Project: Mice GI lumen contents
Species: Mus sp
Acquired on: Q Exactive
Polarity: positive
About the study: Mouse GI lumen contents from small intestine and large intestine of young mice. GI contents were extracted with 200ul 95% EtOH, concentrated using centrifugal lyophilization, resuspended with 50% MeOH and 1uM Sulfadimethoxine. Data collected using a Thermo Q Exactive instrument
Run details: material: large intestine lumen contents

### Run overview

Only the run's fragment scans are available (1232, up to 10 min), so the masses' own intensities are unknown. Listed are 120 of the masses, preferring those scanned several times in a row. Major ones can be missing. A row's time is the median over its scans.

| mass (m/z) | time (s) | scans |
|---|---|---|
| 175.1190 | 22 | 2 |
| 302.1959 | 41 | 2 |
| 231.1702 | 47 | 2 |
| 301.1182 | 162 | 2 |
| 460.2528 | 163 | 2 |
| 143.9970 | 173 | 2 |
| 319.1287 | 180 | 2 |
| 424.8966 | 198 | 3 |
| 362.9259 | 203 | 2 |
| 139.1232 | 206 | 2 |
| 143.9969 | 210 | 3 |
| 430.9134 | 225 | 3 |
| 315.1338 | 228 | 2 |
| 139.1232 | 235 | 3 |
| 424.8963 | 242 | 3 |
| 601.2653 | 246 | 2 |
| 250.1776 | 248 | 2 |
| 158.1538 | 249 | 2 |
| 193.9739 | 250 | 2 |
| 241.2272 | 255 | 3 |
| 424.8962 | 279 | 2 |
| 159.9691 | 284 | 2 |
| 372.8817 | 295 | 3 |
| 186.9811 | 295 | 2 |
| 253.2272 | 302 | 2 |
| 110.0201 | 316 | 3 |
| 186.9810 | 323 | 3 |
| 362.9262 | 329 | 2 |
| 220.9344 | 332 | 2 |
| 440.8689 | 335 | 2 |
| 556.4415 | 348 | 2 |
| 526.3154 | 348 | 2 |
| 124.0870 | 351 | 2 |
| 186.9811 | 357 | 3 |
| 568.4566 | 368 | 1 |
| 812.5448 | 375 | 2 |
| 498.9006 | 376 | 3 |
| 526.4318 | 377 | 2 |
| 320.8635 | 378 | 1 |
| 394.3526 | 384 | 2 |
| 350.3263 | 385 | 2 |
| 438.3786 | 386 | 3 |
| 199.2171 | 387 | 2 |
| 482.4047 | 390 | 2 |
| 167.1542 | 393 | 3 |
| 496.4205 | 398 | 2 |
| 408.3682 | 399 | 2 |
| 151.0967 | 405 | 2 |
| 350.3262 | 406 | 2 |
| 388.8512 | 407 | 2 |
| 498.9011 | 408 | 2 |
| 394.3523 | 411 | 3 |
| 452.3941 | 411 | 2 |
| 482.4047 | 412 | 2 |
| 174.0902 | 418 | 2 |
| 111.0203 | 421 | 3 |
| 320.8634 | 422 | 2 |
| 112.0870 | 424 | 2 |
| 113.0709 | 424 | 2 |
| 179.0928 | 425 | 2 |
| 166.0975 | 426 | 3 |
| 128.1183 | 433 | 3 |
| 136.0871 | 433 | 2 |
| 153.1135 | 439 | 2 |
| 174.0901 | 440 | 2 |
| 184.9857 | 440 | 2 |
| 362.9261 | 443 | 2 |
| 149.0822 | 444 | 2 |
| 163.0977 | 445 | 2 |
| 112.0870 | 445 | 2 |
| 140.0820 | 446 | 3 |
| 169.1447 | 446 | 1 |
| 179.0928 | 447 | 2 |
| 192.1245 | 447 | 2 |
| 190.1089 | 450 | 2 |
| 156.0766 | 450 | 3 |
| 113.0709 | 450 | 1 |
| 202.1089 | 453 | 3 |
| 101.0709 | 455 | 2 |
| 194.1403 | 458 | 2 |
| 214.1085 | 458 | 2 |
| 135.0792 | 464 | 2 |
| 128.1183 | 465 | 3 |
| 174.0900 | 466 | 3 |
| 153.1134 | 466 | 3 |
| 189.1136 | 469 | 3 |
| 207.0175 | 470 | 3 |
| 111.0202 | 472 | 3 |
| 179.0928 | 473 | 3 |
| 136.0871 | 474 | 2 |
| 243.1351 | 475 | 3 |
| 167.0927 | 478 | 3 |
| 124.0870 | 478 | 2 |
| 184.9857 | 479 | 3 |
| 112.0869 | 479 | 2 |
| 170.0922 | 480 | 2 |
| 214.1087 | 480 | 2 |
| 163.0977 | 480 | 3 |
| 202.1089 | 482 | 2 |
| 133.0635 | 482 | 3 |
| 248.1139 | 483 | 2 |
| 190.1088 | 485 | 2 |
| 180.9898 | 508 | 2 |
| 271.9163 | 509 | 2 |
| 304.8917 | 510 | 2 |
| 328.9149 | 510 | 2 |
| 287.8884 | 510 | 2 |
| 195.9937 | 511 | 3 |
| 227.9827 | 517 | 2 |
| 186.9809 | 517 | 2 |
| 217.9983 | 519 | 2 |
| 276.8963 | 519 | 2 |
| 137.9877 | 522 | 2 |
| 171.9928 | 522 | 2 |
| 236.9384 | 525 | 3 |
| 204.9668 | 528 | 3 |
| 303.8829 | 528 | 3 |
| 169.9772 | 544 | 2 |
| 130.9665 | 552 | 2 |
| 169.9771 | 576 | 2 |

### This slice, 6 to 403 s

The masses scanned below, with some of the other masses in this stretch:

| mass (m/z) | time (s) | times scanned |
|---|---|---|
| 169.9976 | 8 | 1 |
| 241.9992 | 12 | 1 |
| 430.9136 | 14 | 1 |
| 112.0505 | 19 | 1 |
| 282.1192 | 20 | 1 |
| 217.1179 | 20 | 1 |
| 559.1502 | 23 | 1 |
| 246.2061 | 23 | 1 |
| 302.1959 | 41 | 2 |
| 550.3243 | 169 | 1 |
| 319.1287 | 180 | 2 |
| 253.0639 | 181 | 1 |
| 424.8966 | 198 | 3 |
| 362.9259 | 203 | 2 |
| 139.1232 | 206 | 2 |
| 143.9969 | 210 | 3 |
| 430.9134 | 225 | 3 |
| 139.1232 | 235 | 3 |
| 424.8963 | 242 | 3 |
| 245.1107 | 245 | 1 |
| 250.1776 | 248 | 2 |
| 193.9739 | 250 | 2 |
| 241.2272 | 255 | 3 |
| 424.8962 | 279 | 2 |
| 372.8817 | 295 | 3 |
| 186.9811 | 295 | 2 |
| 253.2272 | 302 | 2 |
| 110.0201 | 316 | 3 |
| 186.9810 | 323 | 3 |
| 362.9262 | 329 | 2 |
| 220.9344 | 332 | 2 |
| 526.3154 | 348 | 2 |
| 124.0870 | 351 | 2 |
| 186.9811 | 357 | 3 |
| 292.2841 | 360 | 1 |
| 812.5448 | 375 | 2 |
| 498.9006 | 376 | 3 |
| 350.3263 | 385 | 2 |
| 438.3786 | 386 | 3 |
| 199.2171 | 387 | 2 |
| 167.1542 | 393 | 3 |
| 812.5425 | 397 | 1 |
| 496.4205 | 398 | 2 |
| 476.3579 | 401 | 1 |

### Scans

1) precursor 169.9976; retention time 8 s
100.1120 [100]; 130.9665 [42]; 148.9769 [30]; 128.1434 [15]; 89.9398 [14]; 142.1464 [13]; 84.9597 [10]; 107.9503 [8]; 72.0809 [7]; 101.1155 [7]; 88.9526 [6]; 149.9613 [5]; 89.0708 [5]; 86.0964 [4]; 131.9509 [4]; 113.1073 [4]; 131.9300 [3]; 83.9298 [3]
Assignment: No confident match or formula.

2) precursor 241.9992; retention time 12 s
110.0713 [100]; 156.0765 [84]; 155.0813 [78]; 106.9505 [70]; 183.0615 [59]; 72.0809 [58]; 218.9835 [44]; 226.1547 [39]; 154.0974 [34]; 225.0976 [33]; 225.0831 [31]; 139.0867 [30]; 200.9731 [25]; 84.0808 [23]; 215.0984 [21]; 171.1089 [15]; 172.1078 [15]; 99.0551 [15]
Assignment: Not annotated.

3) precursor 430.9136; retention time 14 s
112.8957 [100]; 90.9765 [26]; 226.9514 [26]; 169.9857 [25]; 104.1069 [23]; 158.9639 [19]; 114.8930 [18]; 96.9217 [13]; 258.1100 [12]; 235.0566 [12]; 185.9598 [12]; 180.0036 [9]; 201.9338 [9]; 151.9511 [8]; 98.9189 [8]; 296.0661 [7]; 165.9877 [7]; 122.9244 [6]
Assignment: Reads as salt cluster ion.

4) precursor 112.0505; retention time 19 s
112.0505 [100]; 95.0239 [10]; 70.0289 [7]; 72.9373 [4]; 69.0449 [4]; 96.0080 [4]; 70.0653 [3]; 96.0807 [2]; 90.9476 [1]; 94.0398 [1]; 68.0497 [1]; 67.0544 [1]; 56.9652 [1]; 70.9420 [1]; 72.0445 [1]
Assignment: Likely Cytosine, N=c1ccnc(O)[nH]1 (C4H5N3O, [M+H]+). Class: Diazines.
Annotated peaks:
- 69.0449 C3H5N2+ loss of HNCO
- 70.0289 C3H4NO+ loss of CH2N2
- 72.0445 C3H6NO+ loss of CN2
- 94.0398 C4H4N3+ loss of H2O
- 95.0239 C4H3N2O+ loss of NH3
- 112.0505 C4H6N3O+ (precursor)
Ranked candidates for C4H5N3O [M+H]+:
- 70% Cytosine, N=c1ccnc(O)[nH]1
- 4% Isocytosine, Nc1nc(=O)cc[nH]1
- 26% other

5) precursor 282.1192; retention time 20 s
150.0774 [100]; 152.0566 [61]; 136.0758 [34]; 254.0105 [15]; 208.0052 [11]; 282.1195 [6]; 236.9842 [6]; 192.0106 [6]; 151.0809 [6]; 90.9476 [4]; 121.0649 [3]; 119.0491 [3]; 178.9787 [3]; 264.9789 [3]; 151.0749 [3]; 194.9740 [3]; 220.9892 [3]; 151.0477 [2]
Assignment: Tentative composition C11H16N5O4+. Class: Purine nucleosides.
Annotated peaks:
- 136.0758 C8H10NO+
- 150.0774 C6H8N5+
- 152.0566 C5H6N5O+
- 282.1195 C11H16N5O4+ (precursor)

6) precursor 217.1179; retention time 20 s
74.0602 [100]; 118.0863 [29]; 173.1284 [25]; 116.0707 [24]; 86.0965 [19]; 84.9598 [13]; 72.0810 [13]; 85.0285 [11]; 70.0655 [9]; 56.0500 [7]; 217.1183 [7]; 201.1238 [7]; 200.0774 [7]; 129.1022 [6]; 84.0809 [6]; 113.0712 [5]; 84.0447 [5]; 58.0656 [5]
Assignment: [M+H]+ of C9H16N2O4; a weak lead is H-thr-pro-oh, CC(O)C(N)C(=O)N1CCCC1C(=O)O or something close to it. Class: Carboxylic acids and derivatives.
Annotated peaks:
- 56.0500 C3H6N+
- 58.0656 C3H8N+
- 70.0655 C4H8N+
- 72.0810 C4H10N+
- 74.0602 C3H8NO+
- 84.0447 C4H6NO+
- 84.0809 C5H10N+
- 85.0285 C4H5O2+
- 86.0965 C5H12N+
- 113.0712 C5H9N2O+
- 116.0707 C5H10NO2+
- 118.0863 C5H12NO2+ loss of C4H5NO2
- 129.1022 C6H13N2O+ loss of C3H4O3
- 173.1284 C8H17N2O2+ loss of CO2
- 217.1183 C9H17N2O4+ (precursor)

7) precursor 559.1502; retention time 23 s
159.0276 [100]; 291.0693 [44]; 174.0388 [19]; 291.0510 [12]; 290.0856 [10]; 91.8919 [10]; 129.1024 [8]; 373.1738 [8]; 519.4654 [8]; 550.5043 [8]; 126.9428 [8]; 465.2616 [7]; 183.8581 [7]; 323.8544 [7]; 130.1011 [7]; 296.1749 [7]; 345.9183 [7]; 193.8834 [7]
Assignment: [2M+Na]+ of C10H12N4O5; best candidate, uncertain: Inosine, O=c1nc[nH]c2c1ncn2C1OC(CO)C(O)C1O. This ion alone may not settle the call.
Annotated peaks:
- 129.1024 C6H13N2O+
- 159.0276 C5H4N4NaO+
- 290.0856 C10H13N5NaO4+

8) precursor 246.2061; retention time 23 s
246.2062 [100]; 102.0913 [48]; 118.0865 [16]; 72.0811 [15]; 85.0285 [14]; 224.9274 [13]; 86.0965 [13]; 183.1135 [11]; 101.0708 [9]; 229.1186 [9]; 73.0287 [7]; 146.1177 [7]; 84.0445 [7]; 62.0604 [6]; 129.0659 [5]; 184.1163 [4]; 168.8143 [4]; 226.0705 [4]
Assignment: Tentative composition C13H28NO3+.
Annotated peaks:
- 62.0604 C2H8NO+
- 72.0811 C4H10N+
- 73.0287 C3H5O2+
- 84.0445 C4H6NO+
- 85.0285 C4H5O2+
- 86.0965 C5H12N+
- 102.0913 C5H12NO+
- 118.0865 C5H12NO2+
- 146.1177 C7H16NO2+
- 246.2062 C13H28NO3+ (precursor)

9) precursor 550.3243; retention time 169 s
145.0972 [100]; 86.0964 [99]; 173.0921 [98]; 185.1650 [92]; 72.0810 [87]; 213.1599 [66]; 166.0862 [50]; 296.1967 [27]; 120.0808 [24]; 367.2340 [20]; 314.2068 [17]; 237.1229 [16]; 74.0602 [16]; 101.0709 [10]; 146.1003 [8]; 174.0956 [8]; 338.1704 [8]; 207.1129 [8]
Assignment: Likely formula C27H43N5O7 ([M+H]+, ion C27H44N5O7+).
Annotated peaks:
- 72.0810 C4H10N+
- 74.0602 C3H8NO+
- 86.0964 C5H12N+
- 101.0709 C4H9N2O+
- 120.0808 C8H10N+
- 145.0972 C6H13N2O2+
- 166.0862 C9H12NO2+
- 173.0921 C7H13N2O3+
- 185.1650 C10H21N2O+
- 207.1129 C11H15N2O2+
- 213.1599 C11H21N2O2+
- 237.1229 C12H17N2O3+
- 296.1967 C15H26N3O3+
- 314.2068 C15H28N3O4+
- 338.1704 C16H24N3O5+
- 367.2340 C18H31N4O4+

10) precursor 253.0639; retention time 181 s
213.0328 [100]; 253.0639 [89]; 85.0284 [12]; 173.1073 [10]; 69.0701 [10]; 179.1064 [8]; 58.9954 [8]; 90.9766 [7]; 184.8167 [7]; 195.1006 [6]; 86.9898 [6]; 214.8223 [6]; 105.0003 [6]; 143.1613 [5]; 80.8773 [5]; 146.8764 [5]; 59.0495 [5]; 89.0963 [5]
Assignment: Mass differences fit SO3 to 173.1073. Ranked ion formulas (unconfirmed): C11H13N2O3S+ 0.85. Top candidate: [M+H]+ of C11H12N2O3S. Assuming C11H13N2O3S+: assigned product ions: 213.0328 C8H9N2O3S+, 173.1073 C11H13N2+, 105.0003 C3H5O2S+, 86.9898 C3H3OS+, 85.0284 C4H5O2+, 69.0701 C5H9+, 59.0495 C3H7O+, 58.9954 C2H3S+.

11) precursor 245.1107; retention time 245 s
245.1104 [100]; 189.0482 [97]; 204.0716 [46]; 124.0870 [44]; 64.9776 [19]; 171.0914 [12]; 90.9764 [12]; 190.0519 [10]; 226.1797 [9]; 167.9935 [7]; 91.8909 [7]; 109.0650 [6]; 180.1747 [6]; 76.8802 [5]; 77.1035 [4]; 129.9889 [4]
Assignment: Mass differences fit C4H8 to 189.0482. By mass alone: 171.0914 C11H11N2+, 124.0870 C6H10N3+.

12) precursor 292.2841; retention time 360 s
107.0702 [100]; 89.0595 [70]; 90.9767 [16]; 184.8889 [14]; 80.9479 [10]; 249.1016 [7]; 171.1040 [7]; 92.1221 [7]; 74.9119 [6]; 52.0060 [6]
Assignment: Tentative composition C16H38NO3+. This ion alone may not settle the call.
Annotated peaks:
- 107.0702 C4H11O3+

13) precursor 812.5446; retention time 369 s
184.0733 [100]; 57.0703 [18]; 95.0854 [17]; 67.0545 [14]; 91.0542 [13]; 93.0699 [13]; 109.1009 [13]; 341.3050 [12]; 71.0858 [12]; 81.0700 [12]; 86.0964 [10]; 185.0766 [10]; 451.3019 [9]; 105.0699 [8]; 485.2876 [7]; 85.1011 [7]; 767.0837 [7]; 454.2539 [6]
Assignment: Likely the lipid PS 38:4 (C44H78NO10P, [M+H]+). A better scan would help confirm this.
Annotated peaks:
- 57.0703 C4H9+
- 67.0545 C5H7+
- 71.0858 C5H11+
- 81.0700 C6H9+
- 85.1011 C6H13+
- 86.0964 C5H12N+
- 91.0542 C7H7+
- 93.0699 C7H9+
- 95.0854 C7H11+
- 105.0699 C8H9+
- 109.1009 C8H13+
- 184.0733 C5H15NO4P+
- 341.3050 C21H41O3+
- 485.2876 C22H46O9P+

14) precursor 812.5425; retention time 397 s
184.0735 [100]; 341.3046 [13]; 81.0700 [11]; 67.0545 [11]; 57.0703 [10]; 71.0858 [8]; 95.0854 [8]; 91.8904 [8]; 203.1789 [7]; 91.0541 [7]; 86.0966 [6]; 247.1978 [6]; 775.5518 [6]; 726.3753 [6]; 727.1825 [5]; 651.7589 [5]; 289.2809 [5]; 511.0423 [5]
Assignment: Likely the lipid PS 38:4 (C44H78NO10P, [M+H]+).
Annotated peaks:
- 57.0703 C4H9+
- 67.0545 C5H7+
- 71.0858 C5H11+
- 81.0700 C6H9+
- 86.0966 C5H12N+
- 91.0541 C7H7+
- 95.0854 C7H11+
- 184.0735 C5H15NO4P+
- 203.1789 C15H23+
- 341.3046 C21H41O3+

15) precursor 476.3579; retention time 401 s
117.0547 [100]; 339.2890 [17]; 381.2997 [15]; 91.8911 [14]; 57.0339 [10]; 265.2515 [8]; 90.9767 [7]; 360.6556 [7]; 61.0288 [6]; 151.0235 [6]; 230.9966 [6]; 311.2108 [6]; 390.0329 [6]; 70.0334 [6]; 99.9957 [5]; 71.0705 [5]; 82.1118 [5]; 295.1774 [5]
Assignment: Tentative composition C25H50NO7+.
Annotated peaks:
- 57.0339 C3H5O+
- 61.0288 C2H5O2+
- 117.0547 C5H9O3+
- 151.0235 C4H7O6+
- 339.2890 C21H39O3+
- 381.2997 C23H41O4+

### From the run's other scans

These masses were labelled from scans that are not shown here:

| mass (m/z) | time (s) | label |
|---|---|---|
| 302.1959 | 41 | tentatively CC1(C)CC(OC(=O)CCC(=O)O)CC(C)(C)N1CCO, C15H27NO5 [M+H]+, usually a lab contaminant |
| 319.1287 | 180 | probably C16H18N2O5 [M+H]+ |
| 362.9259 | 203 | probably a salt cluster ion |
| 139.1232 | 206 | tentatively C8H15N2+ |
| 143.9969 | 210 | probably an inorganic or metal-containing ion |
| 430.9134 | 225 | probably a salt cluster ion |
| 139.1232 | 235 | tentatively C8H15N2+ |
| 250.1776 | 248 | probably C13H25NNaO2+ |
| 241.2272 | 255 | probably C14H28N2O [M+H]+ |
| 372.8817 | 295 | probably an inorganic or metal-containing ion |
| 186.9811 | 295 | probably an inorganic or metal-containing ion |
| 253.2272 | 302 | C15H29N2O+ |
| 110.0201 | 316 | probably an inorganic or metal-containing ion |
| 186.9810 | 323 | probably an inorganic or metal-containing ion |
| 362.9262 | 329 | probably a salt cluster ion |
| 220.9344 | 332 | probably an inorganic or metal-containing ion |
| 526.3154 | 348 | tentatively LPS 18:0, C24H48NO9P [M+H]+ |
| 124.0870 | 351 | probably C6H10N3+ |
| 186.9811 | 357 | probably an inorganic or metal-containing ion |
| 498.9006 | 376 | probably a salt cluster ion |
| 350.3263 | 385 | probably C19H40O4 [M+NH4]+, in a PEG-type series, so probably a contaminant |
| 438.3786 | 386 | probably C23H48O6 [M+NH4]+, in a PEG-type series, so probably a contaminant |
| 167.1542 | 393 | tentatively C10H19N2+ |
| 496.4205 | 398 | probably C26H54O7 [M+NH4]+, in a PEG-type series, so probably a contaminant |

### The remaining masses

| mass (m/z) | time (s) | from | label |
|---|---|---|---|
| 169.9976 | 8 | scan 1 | unassigned |
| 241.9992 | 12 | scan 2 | unassigned |
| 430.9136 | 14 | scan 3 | probably a salt cluster ion |
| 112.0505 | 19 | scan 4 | likely Cytosine, C4H5N3O [M+H]+ |
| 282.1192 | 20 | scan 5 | tentatively C11H16N5O4+ |
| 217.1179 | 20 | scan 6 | tentatively H-thr-pro-oh or an isomer, C9H16N2O4 [M+H]+ |
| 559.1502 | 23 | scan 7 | tentatively Inosine, C10H12N4O5 [2M+Na]+ |
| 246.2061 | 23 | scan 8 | tentatively C13H28NO3+ |
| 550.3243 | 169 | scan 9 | probably C27H43N5O7 [M+H]+ |
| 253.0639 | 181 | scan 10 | unassigned |
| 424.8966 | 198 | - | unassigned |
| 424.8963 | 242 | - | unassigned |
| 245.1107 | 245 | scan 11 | unassigned |
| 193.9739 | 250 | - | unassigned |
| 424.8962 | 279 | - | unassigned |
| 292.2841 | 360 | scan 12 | tentatively C16H38NO3+, in a PEG-type series, so probably a contaminant |
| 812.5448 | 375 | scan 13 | likely PS 38:4, C44H78NO10P [M+H]+ |
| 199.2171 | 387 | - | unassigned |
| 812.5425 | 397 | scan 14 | likely PS 38:4, C44H78NO10P [M+H]+ |
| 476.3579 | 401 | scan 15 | tentatively C25H50NO7+ |